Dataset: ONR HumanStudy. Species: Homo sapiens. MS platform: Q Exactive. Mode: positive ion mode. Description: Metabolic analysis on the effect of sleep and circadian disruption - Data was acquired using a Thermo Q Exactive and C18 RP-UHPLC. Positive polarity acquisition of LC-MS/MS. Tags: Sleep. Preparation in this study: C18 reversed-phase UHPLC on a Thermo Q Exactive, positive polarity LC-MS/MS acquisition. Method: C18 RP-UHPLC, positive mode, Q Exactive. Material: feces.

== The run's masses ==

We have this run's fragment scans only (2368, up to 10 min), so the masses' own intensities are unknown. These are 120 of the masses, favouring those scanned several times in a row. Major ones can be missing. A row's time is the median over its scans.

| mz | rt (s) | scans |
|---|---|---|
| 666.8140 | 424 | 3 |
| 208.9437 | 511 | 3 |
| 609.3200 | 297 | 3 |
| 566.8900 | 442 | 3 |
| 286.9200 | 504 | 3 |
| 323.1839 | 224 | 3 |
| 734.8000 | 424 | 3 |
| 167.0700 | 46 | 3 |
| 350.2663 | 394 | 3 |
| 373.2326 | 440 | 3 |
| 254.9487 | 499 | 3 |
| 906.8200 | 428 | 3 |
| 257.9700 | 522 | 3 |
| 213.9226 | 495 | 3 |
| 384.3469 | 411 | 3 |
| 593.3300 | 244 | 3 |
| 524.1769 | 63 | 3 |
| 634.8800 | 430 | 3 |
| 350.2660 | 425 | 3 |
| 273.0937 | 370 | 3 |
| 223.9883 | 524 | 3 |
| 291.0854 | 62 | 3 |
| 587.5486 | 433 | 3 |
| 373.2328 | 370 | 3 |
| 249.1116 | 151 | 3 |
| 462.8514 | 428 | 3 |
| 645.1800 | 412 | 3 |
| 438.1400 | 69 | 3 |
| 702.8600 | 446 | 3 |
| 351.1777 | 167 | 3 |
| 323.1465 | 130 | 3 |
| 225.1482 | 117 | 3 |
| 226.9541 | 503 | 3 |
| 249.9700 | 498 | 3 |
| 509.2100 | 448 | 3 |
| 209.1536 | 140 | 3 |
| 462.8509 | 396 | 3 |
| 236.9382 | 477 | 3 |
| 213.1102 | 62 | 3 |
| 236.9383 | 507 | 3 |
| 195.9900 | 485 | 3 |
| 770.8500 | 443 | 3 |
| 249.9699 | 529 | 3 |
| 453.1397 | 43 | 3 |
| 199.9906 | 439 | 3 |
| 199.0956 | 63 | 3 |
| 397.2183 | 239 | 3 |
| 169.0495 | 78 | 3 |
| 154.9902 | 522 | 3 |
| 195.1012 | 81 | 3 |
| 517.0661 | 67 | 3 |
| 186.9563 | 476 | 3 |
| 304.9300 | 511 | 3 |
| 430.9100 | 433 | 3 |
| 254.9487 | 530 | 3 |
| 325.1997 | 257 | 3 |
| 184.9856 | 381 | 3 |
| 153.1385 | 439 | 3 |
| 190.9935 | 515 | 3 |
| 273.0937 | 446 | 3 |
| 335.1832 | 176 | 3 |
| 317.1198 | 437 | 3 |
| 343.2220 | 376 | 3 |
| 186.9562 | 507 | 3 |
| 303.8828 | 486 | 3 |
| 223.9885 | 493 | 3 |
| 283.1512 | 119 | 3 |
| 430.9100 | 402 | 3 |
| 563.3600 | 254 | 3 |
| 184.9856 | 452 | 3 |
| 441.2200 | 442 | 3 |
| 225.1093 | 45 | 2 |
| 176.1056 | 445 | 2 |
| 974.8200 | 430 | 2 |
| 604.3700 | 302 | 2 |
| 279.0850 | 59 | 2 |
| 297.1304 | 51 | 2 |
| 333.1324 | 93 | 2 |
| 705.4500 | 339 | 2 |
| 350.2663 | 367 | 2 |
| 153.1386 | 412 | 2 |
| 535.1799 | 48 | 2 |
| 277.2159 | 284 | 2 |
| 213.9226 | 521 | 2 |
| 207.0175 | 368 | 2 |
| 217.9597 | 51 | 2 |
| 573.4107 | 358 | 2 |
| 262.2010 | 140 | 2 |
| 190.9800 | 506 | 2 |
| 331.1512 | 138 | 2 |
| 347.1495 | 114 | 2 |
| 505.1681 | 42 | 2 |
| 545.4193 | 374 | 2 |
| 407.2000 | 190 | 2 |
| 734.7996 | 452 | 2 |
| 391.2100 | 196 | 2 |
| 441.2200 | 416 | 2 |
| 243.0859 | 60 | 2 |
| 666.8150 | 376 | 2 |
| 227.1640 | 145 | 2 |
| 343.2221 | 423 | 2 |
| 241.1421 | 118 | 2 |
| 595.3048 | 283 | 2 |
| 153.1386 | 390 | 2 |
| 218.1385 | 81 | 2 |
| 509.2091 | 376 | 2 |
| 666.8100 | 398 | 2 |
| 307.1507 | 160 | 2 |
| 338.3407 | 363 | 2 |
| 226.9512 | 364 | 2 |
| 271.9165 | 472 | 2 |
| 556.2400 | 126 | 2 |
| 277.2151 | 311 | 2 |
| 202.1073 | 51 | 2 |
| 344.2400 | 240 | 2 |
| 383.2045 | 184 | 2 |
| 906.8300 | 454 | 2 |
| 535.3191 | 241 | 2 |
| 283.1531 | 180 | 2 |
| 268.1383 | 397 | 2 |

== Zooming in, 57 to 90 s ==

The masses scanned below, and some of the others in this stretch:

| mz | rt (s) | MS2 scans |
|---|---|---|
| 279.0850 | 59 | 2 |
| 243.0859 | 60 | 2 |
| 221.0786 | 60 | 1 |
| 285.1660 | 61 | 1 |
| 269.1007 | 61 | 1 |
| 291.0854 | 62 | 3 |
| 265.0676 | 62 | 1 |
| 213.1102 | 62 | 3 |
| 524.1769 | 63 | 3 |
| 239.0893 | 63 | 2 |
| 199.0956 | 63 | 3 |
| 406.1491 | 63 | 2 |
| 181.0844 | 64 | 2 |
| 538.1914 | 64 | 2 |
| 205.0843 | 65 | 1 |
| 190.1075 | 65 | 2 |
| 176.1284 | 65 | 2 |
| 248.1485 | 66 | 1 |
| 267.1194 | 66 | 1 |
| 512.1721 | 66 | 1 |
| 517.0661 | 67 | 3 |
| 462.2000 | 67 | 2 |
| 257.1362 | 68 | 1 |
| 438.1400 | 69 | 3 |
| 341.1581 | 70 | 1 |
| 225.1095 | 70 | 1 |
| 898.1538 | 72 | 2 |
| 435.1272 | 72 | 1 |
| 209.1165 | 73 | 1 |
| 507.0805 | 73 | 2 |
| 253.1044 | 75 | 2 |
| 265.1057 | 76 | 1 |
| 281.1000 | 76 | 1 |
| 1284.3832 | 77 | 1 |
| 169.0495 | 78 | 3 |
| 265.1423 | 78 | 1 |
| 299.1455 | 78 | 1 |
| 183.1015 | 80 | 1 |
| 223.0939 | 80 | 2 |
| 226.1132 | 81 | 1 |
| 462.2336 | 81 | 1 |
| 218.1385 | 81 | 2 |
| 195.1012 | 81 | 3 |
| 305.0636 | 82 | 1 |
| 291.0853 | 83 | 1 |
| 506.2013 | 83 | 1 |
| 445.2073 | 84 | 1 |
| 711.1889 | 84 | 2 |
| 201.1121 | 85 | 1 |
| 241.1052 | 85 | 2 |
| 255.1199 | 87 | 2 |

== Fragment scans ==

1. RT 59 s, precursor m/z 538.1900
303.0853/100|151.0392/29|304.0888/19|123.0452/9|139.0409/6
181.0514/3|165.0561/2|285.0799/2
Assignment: Candidate ion formulas, none certain: C25H32NO12+, score 0.30. Low-mass fragments fit 123.0452 C7H7O2+.

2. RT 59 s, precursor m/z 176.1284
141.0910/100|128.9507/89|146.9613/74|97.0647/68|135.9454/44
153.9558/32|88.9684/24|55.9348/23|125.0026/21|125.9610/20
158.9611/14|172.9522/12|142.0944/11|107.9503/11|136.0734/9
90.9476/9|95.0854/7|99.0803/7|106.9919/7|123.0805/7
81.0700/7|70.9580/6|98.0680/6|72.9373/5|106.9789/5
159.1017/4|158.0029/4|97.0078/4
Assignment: Ion formula C8H18NO3+; adduct and structure open. A better scan would help confirm this. Some main peaks are unassigned, so the spectrum may be mixed.

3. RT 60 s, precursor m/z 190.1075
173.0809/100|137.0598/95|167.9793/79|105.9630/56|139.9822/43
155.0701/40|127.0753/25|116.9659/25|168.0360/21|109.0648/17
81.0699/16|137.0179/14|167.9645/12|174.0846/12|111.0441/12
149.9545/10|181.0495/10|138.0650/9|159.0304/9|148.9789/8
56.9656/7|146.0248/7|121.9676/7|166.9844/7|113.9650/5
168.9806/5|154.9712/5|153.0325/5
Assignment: C8H16NO4+; most likely C8H12O4 as [M+NH4]+. No structure assigned. A better scan would help confirm this. Estimated probability 0.83.
Fragment ions: m/z 173.0809 C8H13O4+ (loss of NH3); m/z 155.0701 C8H11O3+ (loss of H2O + NH3); m/z 137.0598 C8H9O2+ (loss of 2 H2O + NH3); m/z 127.0753 C7H11O2+ (loss of CH5NO2); m/z 111.0441 C6H7O2+; m/z 109.0648 C7H9O+; m/z 81.0699 C6H9+

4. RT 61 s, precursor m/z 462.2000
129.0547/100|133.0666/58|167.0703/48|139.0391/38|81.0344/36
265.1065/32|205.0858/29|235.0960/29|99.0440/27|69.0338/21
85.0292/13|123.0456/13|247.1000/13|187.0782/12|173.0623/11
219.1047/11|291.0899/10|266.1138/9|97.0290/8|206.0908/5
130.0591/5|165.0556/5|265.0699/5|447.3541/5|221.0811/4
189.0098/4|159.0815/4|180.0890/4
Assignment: C20H32NO11+; most likely C20H28O11 as [M+NH4]+. No structure assigned. Estimated probability 0.81.
Fragment ions: m/z 291.0899 C8H19O11+; m/z 265.1065 C14H17O5+; m/z 235.0960 C13H15O4+; m/z 221.0811 C12H13O4+; m/z 205.0858 C12H13O3+; m/z 167.0703 C9H11O3+; m/z 165.0556 C9H9O3+; m/z 159.0815 C11H11O+; m/z 139.0391 C7H7O3+; m/z 129.0547 C6H9O3+; m/z 99.0440 C5H7O2+; m/z 97.0290 C5H5O2+; m/z 85.0292 C4H5O2+; m/z 81.0344 C5H5O+; m/z 69.0338 C4H5O+

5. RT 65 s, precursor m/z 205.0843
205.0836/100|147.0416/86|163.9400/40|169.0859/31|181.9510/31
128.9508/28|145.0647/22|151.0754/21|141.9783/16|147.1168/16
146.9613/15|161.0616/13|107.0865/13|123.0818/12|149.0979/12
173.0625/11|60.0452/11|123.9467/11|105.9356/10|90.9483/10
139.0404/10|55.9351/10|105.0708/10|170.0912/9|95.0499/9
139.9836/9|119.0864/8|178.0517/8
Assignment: Tentative composition C10H14NaO3+.

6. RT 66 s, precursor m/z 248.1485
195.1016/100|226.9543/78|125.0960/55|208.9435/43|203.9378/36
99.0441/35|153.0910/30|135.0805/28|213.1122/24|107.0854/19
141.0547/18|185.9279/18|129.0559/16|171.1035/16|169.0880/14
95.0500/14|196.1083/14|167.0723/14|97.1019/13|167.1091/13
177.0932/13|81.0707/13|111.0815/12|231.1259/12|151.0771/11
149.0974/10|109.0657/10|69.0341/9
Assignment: C11H22NO5+; most likely C11H18O5 as [M+NH4]+. No structure assigned. Estimated probability 0.94.
Fragment ions: m/z 213.1122 C11H17O4+ (loss of H2O + NH3); m/z 195.1016 C11H15O3+ (loss of 2 H2O + NH3); m/z 153.0910 C9H13O2+; m/z 135.0805 C9H11O+; m/z 111.0815 C7H11O+; m/z 109.0657 C7H9O+; m/z 107.0854 C8H11+; m/z 99.0441 C5H7O2+; m/z 97.1019 C7H13+; m/z 95.0500 C6H7O+; m/z 81.0707 C6H9+; m/z 69.0341 C4H5O+

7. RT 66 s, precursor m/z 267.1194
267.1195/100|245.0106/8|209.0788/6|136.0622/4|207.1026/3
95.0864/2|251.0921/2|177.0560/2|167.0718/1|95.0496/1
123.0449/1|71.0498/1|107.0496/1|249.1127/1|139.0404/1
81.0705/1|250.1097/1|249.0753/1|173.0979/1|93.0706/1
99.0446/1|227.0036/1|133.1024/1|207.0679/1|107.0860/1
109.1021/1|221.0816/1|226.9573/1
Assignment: Tentative composition C12H20NaO5+. A better scan would help confirm this.

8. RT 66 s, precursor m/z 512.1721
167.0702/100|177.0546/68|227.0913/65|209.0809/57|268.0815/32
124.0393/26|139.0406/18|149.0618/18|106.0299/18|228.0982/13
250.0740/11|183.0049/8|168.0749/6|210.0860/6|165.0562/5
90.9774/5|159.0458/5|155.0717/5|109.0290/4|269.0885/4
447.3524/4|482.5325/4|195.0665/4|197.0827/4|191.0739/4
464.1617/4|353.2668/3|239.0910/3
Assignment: C23H30NO12+; most likely C23H29NO12 as [M+H]+. No structure assigned. A better scan would help confirm this. Estimated probability 0.77.
Fragment ions: m/z 268.0815 C12H14NO6+; m/z 227.0913 C11H15O5+; m/z 209.0809 C11H13O4+; m/z 177.0546 C10H9O3+; m/z 167.0702 C9H11O3+; m/z 124.0393 C6H6NO2+; m/z 109.0290 C6H5O2+; m/z 106.0299 C6H4NO+

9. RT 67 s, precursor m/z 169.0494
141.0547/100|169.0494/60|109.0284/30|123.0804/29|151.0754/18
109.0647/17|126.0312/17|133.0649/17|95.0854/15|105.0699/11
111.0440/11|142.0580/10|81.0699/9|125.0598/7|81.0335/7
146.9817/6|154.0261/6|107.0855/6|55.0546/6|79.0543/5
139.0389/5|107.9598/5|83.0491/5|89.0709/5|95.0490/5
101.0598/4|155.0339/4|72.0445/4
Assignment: C8H9O4+; most likely C8H8O4 as [M+H]+. No structure assigned. Estimated probability 0.95.
Fragment ions: m/z 169.0494 C8H9O4+ (precursor); m/z 155.0339 C7H7O4+ (loss of CH2); m/z 141.0547 C7H9O3+ (loss of CO); m/z 139.0389 C7H7O3+ (loss of CH2O); m/z 125.0598 C7H9O2+ (loss of CO2); m/z 111.0440 C6H7O2+ (loss of C2H2O2); m/z 109.0284 C6H5O2+ (loss of C2H4O2); m/z 95.0490 C6H7O+ (loss of C2H2O3); m/z 83.0491 C5H7O+ (loss of C3H2O3); m/z 81.0699 C6H9+ (loss of C2O4); m/z 81.0335 C5H5O+ (loss of C3H4O3); m/z 79.0543 C6H7+ (loss of C2H2O4); m/z 55.0546 C4H7+
Structure candidates for C8H8O4 [M+H]+, most likely first: 0.18 2,6-Dimethoxyquinone, COC1=CC(=O)C=C(OC)C1=O; 0.14 2,5-Dimethoxy-1,4-benzoquinone, COC1=CC(=O)C(OC)=CC1=O; 0.05 4,5-dimethoxycyclohexa-3,5-diene-1,2-dione, COC1=CC(=O)C(=O)C=C1OC; 0.04 3,5-dimethoxycyclohexa-3,5-diene-1,2-dione, COC1=CC(=O)C(=O)C(OC)=C1; 0.59 none of these

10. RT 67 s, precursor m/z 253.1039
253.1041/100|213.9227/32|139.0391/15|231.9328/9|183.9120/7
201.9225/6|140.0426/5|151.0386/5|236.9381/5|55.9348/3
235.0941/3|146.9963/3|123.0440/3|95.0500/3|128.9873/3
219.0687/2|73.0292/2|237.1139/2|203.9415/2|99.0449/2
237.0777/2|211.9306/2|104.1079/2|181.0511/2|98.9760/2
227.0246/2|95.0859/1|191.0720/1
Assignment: Precursor loses H2O to 235.0941. Low-mass fragments fit 99.0449 C5H7O2+, 95.0500 C6H7O+, 73.0292 C3H5O2+.

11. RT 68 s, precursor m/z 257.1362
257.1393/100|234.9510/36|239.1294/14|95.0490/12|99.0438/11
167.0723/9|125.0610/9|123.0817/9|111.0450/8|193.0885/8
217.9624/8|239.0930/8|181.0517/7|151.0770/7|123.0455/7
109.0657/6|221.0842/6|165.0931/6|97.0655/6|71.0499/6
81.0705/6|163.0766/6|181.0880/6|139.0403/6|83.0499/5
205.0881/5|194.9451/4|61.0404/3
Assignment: Low-mass fragments fit 81.0705 C6H9+, 71.0499 C4H7O+.

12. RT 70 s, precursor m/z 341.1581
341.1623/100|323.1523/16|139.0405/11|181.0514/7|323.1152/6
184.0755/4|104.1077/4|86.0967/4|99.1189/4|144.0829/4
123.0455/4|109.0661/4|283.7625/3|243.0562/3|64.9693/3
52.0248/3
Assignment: Low-mass fragments fit 104.1077 C5H14NO+, 86.0967 C5H12N+.

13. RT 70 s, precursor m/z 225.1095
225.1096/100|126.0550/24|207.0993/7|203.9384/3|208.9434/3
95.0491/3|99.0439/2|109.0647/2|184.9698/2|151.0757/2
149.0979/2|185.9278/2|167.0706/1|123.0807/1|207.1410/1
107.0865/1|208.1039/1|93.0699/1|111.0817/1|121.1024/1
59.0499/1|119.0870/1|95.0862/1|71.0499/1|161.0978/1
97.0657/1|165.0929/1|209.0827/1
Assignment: Tentative composition C10H18NaO4+. A better scan would help confirm this.

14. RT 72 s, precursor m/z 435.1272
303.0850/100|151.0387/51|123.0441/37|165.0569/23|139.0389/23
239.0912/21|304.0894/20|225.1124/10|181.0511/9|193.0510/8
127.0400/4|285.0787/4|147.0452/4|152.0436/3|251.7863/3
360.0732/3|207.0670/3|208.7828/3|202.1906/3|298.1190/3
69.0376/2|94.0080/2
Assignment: C21H23O10+; most likely C21H22O10 as [M+H]+. No structure assigned. Estimated probability 0.84.
Fragment ions: m/z 303.0850 C16H15O6+; m/z 239.0912 C12H15O5+; m/z 225.1124 C12H17O4+; m/z 193.0510 C10H9O4+; m/z 151.0387 C8H7O3+; m/z 139.0389 C7H7O3+; m/z 123.0441 C7H7O2+
Structure candidates for C21H22O10 [M+H]+, most likely first: 0.10 OCC1OC2(Cc3c(cc(O)c4c3OC(c3ccc(O)c(O)c3)C(O)C4)O2)C(O)C1O; 0.08 Oc1ccc(C2Oc3c(c(O)cc4c3CC3(OCC(O)C(O)C3O)O4)CC2O)cc1O; 0.82 none of these

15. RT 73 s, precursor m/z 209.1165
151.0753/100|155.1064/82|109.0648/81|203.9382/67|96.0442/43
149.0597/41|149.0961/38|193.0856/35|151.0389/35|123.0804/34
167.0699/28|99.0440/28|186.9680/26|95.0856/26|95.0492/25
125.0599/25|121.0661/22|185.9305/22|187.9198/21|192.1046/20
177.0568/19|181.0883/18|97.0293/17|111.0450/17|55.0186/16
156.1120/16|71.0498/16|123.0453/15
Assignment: Ion formula C12H17O3+; adduct and structure open. Estimated probability 1.00.
Fragment ions: m/z 193.0856 C11H13O3+ (loss of CH4); m/z 167.0699 C9H11O3+ (loss of C3H6); m/z 155.1064 C9H15O2+ (loss of C3H2O); m/z 151.0753 C9H11O2+ (loss of C3H6O); m/z 151.0389 C8H7O3+ (loss of C4H10); m/z 149.0961 C10H13O+ (loss of C2H4O2); m/z 149.0597 C9H9O2+ (loss of C3H8O); m/z 125.0599 C7H9O2+ (loss of C5H8O); m/z 123.0453 C7H7O2+ (loss of C5H10O); m/z 111.0450 C6H7O2+ (loss of C6H10O); m/z 109.0648 C7H9O+; m/z 99.0440 C5H7O2+; m/z 97.0293 C5H5O2+; m/z 95.0856 C7H11+; m/z 95.0492 C6H7O+; m/z 71.0498 C4H7O+; m/z 55.0186 C3H3O+

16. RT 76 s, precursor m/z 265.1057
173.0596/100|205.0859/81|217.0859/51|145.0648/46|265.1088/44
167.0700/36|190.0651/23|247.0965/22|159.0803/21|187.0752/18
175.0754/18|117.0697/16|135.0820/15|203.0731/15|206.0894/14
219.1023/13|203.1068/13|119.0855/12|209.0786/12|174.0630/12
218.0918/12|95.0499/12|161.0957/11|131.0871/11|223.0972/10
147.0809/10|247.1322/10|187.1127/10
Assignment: Ion formula C14H17O5+; adduct and structure open. Estimated probability 1.00.
Fragment ions: m/z 265.1088 C14H17O5+ (precursor); m/z 247.0965 C14H15O4+ (loss of H2O); m/z 223.0972 C12H15O4+ (loss of C2H2O); m/z 219.1023 C13H15O3+ (loss of CH2O2); m/z 217.0859 C13H13O3+ (loss of CH4O2); m/z 205.0859 C12H13O3+ (loss of C2H4O2); m/z 203.1068 C13H15O2+ (loss of CH2O3); m/z 187.1127 C13H15O+ (loss of CH2O4); m/z 187.0752 C12H11O2+ (loss of C2H6O3); m/z 175.0754 C11H11O2+ (loss of C3H6O3); m/z 173.0596 C11H9O2+ (loss of C3H8O3); m/z 167.0700 C9H11O3+ (loss of C5H6O2); m/z 161.0957 C11H13O+; m/z 159.0803 C11H11O+; m/z 147.0809 C10H11O+; m/z 145.0648 C10H9O+; m/z 119.0855 C9H11+; m/z 117.0697 C9H9+; m/z 95.0499 C6H7O+

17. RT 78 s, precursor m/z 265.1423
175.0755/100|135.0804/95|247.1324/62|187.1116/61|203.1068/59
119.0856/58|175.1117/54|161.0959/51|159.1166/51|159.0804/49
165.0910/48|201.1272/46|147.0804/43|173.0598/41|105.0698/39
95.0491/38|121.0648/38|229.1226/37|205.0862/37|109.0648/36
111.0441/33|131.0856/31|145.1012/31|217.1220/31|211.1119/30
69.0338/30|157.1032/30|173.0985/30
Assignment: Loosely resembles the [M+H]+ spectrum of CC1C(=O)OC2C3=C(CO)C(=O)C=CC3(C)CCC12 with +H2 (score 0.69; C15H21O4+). Candidate ion formulas, none certain: C15H21O4+, score 0.89. If C15H21O4+: fragments: 247.1324 C15H19O3+, 229.1226 C15H17O2+, 217.1220 C14H17O2+, 211.1119 C15H15O+, 205.0862 C12H13O3+, 203.1068 C13H15O2+, 201.1272 C14H17O+, 187.1116 C13H15O+, 175.1117 C12H15O+, 175.0755 C11H11O2+, 165.0910 C10H13O2+, 161.0959 C11H13O+, 159.1166 C12H15+, 159.0804 C11H11O+, 147.0804 C10H11O+, 145.1012 C11H13+, 135.0804 C9H11O+, 131.0856 C10H11+, 121.0648 C8H9O+, 119.0856 C9H11+, 111.0441 C6H7O2+, 109.0648 C7H9O+, 105.0698 C8H9+, 95.0491 C6H7O+, 69.0338 C4H5O+. Precursor loses H2O to 247.1324, 2 H2O to 229.1226, CH2O2 + H2O to 201.1272, C6H10O4 to 119.0856.

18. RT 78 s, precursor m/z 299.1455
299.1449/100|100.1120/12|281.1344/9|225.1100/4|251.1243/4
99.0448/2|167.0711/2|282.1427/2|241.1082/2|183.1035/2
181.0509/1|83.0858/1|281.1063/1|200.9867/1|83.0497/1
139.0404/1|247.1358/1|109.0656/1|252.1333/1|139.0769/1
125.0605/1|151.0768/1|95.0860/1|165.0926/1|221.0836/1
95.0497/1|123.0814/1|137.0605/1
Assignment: Tentative composition C13H24NaO6+. A better scan would help confirm this. Estimated probability 0.71.
Fragment ions: m/z 299.1449 C13H24NaO6+ (precursor); m/z 281.1344 C13H22NaO5+ (loss of H2O); m/z 251.1243 C12H20NaO4+ (loss of CH4O2); m/z 225.1100 C10H18NaO4+ (loss of C3H6O2); m/z 137.0605 C8H9O2+; m/z 125.0605 C7H9O2+; m/z 109.0656 C7H9O+; m/z 99.0448 C5H7O2+; m/z 95.0860 C7H11+; m/z 95.0497 C6H7O+; m/z 83.0858 C6H11+; m/z 83.0497 C5H7O+

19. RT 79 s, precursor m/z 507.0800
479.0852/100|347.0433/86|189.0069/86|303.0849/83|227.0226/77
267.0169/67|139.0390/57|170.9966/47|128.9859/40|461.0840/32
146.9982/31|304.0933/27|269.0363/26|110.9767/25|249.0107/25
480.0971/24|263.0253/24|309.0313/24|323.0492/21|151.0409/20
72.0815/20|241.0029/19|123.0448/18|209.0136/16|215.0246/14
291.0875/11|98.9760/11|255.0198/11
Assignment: Reads as metal adduct ion. A better scan would help confirm this. Estimated probability 0.73.

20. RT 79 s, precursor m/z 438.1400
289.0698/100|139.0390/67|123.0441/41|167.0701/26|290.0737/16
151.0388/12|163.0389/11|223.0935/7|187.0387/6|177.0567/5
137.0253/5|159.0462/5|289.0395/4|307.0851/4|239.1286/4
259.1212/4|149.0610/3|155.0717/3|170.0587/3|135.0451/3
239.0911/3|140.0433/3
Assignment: C20H24NO10+; most likely C20H20O10 as [M+NH4]+. No structure assigned. Estimated probability 0.97.
Fragment ions: m/z 289.0698 C15H13O6+; m/z 187.0387 C11H7O3+; m/z 167.0701 C9H11O3+; m/z 163.0389 C9H7O3+; m/z 151.0388 C8H7O3+; m/z 139.0390 C7H7O3+; m/z 123.0441 C7H7O2+

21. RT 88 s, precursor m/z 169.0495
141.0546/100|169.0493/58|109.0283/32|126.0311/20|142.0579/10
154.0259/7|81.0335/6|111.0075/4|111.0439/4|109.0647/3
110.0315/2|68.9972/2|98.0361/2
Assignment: Ion formula C8H9O4+; adduct and structure open. Estimated probability 1.00.
Fragment ions: m/z 169.0493 C8H9O4+ (precursor); m/z 141.0546 C7H9O3+ (loss of CO); m/z 111.0439 C6H7O2+ (loss of C2H2O2); m/z 111.0075 C5H3O3+ (loss of C3H6O); m/z 109.0283 C6H5O2+ (loss of C2H4O2); m/z 81.0335 C5H5O+ (loss of C3H4O3)

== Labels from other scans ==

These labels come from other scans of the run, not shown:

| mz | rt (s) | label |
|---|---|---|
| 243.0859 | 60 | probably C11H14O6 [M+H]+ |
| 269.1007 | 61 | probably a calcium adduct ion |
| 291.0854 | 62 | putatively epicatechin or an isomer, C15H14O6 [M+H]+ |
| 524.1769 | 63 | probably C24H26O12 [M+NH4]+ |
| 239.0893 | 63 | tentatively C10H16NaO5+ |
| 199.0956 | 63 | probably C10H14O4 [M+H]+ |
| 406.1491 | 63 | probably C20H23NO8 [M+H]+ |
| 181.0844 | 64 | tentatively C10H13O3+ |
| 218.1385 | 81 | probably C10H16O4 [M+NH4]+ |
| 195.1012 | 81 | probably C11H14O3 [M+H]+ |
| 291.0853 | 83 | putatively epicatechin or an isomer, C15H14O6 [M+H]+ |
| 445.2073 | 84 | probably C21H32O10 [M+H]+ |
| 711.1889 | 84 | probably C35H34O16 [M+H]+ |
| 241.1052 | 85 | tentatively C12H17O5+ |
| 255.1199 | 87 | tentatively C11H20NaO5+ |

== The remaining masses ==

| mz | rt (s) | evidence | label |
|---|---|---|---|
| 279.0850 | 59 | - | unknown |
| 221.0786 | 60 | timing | probably [M+Na]+ of the molecule that gives 199.0956 (C10H14O4) |
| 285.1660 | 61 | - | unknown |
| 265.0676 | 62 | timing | probably [M+Na]+ of the molecule that gives 243.0859 (C11H14O6) |
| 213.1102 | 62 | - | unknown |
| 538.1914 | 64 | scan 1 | unknown |
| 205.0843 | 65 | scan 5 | tentatively C10H14NaO3+ |
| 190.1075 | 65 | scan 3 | probably C8H12O4 [M+NH4]+ |
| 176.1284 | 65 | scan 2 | probably C8H18NO3+ (the spectrum may be mixed) |
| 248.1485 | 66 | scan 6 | probably C11H18O5 [M+NH4]+ |
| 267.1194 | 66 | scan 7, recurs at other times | tentatively C12H20NaO5+ (perhaps background, or a peak's tail) |
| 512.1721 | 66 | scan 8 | probably C23H29NO12 [M+H]+ |
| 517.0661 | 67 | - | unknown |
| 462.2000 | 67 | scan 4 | probably C20H28O11 [M+NH4]+ |
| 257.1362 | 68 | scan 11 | unknown |
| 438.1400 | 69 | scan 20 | probably C20H20O10 [M+NH4]+ |
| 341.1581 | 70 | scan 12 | unknown |
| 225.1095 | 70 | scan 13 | tentatively C10H18NaO4+ |
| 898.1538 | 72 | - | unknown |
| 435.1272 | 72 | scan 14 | probably C21H22O10 [M+H]+ |
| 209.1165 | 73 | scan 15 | C12H17O3+ |
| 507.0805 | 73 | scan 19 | probably a metal adduct ion |
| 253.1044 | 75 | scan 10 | unknown |
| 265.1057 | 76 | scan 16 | C14H17O5+ |
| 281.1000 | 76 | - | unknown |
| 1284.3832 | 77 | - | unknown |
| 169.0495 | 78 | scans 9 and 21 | probably C8H8O4 [M+H]+ |
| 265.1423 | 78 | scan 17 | unknown |
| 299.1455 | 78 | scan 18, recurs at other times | tentatively C13H24NaO6+ (perhaps background, or a peak's tail) |
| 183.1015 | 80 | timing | probably [M+H-H2O]+ of the molecule that gives 218.1385 (C10H16O4) |
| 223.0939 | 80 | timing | probably [M+Na]+ of the molecule that gives 218.1385 (C10H16O4) |
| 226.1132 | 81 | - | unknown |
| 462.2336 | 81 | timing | probably [M+NH4]+ of the molecule that gives 445.2073 (C21H32O10) |
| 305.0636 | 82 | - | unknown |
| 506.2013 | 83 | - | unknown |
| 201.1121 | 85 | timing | probably [M+H]+ of the molecule that gives 218.1385 (C10H16O4) |

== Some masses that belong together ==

- At 60 s, 2 masses probably come from one molecule, C11H14O6: 243.0859 [M+H]+ and 265.0676 [M+Na]+.
- At 63 s, 2 masses probably come from one molecule, C10H14O4: 199.0956 [M+H]+ and 221.0786 [M+Na]+.
- At 81 s, 4 masses probably come from one molecule, C10H16O4: 218.1385 [M+NH4]+, 201.1121 [M+H]+, 223.0939 [M+Na]+ and 183.1015 [M+H-H2O]+.
- At 84 s, 2 masses probably come from one molecule, C21H32O10: 445.2073 [M+H]+ and 462.2336 [M+NH4]+.